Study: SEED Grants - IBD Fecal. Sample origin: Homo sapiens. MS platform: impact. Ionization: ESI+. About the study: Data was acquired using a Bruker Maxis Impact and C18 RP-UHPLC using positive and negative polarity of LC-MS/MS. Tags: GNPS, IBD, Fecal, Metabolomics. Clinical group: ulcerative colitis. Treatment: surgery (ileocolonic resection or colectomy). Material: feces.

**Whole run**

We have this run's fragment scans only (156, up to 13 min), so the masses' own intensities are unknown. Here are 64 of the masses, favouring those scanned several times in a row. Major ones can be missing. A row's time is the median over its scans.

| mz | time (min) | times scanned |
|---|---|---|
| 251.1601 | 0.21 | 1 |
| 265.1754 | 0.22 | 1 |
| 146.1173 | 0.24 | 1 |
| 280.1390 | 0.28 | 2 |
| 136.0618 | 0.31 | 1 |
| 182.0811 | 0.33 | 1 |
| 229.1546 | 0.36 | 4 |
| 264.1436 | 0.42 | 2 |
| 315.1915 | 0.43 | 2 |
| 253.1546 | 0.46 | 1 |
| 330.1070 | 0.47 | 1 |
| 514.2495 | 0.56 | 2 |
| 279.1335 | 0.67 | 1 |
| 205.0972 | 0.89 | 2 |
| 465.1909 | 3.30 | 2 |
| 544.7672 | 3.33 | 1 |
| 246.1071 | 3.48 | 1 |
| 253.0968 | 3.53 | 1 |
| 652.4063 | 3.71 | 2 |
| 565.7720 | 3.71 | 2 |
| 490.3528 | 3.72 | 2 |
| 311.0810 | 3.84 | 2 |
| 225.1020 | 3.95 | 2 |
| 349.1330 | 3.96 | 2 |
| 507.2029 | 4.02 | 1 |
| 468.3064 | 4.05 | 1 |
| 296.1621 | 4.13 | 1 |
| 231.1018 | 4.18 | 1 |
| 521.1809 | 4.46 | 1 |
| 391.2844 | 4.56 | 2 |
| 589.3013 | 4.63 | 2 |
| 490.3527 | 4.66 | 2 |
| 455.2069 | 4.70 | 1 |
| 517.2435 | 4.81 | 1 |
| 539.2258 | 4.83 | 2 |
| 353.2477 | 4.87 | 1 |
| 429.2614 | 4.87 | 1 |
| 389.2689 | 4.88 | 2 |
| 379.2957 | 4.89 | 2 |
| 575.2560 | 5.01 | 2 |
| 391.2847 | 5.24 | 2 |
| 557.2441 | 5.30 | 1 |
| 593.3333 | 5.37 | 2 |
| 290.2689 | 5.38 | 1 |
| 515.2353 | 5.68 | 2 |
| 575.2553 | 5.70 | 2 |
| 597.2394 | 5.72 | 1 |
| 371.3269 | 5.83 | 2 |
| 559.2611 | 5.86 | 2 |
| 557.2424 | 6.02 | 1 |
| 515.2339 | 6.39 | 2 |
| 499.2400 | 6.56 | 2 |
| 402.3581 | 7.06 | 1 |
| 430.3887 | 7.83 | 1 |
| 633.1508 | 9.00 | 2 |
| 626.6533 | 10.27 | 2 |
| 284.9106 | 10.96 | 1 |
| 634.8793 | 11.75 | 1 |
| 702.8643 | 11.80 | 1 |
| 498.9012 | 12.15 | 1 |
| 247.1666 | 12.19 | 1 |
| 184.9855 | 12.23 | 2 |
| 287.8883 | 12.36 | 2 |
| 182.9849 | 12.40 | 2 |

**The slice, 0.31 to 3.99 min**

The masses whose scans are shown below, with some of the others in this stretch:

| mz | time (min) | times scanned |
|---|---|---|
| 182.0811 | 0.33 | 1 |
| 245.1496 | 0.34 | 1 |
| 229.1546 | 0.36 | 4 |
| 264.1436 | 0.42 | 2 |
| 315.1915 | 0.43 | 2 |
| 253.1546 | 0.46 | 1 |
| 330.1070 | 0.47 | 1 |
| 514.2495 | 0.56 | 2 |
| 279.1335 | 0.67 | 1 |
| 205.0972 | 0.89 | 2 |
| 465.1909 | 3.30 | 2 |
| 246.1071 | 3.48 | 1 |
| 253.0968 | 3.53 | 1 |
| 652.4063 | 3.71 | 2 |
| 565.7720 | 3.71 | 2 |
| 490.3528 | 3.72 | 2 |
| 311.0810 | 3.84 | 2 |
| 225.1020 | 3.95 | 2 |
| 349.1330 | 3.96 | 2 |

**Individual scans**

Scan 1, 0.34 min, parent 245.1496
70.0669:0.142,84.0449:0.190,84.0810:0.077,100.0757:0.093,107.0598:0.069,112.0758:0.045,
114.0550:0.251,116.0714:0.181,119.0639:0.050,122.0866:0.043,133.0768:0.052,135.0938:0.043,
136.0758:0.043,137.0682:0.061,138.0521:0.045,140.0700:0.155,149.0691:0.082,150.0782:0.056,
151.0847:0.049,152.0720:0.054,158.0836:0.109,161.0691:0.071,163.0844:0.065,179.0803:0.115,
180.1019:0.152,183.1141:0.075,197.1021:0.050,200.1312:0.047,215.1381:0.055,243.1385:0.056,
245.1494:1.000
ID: Ion formula probably C11H21N2O4+. Estimated probability 0.54.
Assigned peaks: 245.1494 C11H21N2O4+ (precursor) | 215.1381 C10H19N2O3+ (CH2O lost) | 180.1019 C10H14NO2+ | 179.0803 C9H11N2O2+ | 158.0836 C10H10N2+• | 150.0782 C8H10N2O+• | 140.0700 C7H10NO2+ | 136.0758 C8H10NO+ | 133.0768 C8H9N2+ | 116.0714 C5H10NO2+ | 114.0550 C5H8NO2+ | 112.0758 C6H10NO+ | 107.0598 C6H7N2+ | 100.0757 C5H10NO+ | 84.0810 C5H10N+ | 84.0449 C4H6NO+

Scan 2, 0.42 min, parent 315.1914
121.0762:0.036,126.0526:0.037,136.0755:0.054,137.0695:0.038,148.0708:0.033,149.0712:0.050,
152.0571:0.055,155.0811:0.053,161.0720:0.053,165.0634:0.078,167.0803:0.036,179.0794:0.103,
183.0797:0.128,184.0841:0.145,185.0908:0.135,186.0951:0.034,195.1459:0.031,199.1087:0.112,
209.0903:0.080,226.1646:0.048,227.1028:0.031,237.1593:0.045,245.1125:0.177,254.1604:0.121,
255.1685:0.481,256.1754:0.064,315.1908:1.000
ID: Low-mass fragments fit 155.0811 C7H11N2O2+, 136.0755 C8H10NO+, 121.0762 C7H9N2+.

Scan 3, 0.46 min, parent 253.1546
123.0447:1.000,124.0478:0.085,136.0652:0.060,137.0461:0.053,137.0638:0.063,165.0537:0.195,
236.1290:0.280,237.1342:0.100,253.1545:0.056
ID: Likely N-(4-aminobutyl)-3-(3,4-dihydroxyphenyl)propanimidic acid, NCCCCNC(=O)CCc1ccc(O)c(O)c1 (C13H20N2O3, [M+H]+). Estimated probability 0.73.
Assigned peaks: 253.1545 C13H21N2O3+ (precursor) | 165.0537 C9H9O3+ (*C(=O)CCc1ccc(O)c(O)c1) | 123.0447 C7H7O2+ (*Cc1ccc(O)c(O)c1)
Structure candidates for C13H20N2O3 [M+H]+, most likely first: N-(4-aminobutyl)-3-(3,4-dihydroxyphenyl)propanimidic acid, NCCCCNC(=O)CCc1ccc(O)c(O)c1 73% | something else 27%

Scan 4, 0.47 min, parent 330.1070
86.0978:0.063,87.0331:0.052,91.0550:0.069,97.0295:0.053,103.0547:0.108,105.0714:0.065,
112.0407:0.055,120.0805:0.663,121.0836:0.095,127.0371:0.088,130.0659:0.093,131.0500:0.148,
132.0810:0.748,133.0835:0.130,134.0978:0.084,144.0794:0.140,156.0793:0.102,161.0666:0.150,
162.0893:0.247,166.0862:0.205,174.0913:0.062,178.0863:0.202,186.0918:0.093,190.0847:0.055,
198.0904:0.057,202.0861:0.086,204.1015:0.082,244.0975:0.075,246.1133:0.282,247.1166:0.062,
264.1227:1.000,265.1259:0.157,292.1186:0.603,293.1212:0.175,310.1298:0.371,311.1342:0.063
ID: Low-mass fragments fit 166.0862 C9H12NO2+, 132.0810 C9H10N+, 120.0805 C8H10N+. Often a marker: 120.0805 (phenylalanine immonium); isomers are possible.

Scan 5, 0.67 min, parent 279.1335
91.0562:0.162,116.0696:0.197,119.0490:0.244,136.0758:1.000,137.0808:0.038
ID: [M+H]+ of C14H18N2O4; a weak lead is tyrosyl-proline, NC(Cc1ccc(O)cc1)C(=O)N1CCCC1C(=O)O or something close to it. Estimated probability 0.61.
Assigned peaks: 136.0758 C8H10NO+ | 119.0490 C8H7O+ | 116.0696 C5H10NO2+

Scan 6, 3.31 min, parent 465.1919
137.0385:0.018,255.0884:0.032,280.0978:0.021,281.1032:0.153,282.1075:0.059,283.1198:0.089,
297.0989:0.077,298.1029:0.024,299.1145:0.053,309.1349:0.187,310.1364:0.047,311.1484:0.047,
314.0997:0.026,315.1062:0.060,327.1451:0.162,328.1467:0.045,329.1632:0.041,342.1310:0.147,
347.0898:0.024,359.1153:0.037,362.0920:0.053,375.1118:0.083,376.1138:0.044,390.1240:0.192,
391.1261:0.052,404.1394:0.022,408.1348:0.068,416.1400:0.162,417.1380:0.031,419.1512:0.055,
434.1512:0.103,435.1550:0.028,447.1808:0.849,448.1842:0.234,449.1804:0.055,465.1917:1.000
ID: Ion formula probably C20H29N6O5S+. Estimated probability 0.69.
Assigned peaks: 465.1917 C20H29N6O5S+ (precursor) | 447.1808 C20H27N6O4S+ (H2O lost) | 375.1118 C17H19N4O4S+ (C3H10N2O lost) | 362.0920 C15H16N5O4S+ | 342.1310 C17H18N4O4+• | 329.1632 C14H25N4O3S+ | 311.1484 C9H23N6O4S+

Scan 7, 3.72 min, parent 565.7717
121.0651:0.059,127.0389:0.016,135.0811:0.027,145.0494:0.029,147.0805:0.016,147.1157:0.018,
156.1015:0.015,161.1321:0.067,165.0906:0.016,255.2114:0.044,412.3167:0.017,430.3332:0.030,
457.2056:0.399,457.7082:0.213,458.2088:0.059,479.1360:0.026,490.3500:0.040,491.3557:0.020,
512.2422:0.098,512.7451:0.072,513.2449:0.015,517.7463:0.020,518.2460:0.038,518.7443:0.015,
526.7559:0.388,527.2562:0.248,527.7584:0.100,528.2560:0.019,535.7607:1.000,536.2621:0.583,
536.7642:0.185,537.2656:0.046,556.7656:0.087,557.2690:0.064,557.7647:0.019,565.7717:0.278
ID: Losses from the precursor: CH2O to 535.7607. Low-mass fragments fit 161.1321 C12H17+, 121.0651 C8H9O+.

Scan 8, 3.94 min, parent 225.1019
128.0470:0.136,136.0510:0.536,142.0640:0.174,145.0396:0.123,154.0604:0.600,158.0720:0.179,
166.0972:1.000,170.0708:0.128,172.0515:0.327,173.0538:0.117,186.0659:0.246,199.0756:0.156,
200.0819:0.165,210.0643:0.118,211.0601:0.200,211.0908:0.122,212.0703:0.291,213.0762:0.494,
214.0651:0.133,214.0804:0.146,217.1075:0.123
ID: Low-mass fragments fit 170.0708 C10H8N3+.

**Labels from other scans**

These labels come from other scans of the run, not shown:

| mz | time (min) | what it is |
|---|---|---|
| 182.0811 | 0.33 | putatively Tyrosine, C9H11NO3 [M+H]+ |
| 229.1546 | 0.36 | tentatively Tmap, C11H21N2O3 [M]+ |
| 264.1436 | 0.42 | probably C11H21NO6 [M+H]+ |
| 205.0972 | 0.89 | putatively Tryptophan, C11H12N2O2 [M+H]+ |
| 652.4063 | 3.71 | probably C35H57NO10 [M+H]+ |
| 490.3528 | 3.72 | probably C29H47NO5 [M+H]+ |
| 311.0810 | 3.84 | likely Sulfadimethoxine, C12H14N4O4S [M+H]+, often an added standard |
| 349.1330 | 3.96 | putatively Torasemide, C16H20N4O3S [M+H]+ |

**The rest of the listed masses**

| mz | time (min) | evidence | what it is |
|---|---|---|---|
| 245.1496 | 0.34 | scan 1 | tentatively C11H21N2O4+ |
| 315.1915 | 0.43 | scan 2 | no label |
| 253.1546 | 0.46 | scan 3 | likely N-(4-aminobutyl)-3-(3,4-dihydroxyphenyl)propanimidic acid, C13H20N2O3 [M+H]+ |
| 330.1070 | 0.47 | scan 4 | no label |
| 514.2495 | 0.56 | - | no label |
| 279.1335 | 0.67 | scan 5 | tentatively tyrosyl-proline or an isomer, C14H18N2O4 [M+H]+ |
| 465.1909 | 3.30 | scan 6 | tentatively C20H29N6O5S+ |
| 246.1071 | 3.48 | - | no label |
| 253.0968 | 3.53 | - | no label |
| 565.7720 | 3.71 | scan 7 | no label |
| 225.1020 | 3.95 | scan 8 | no label |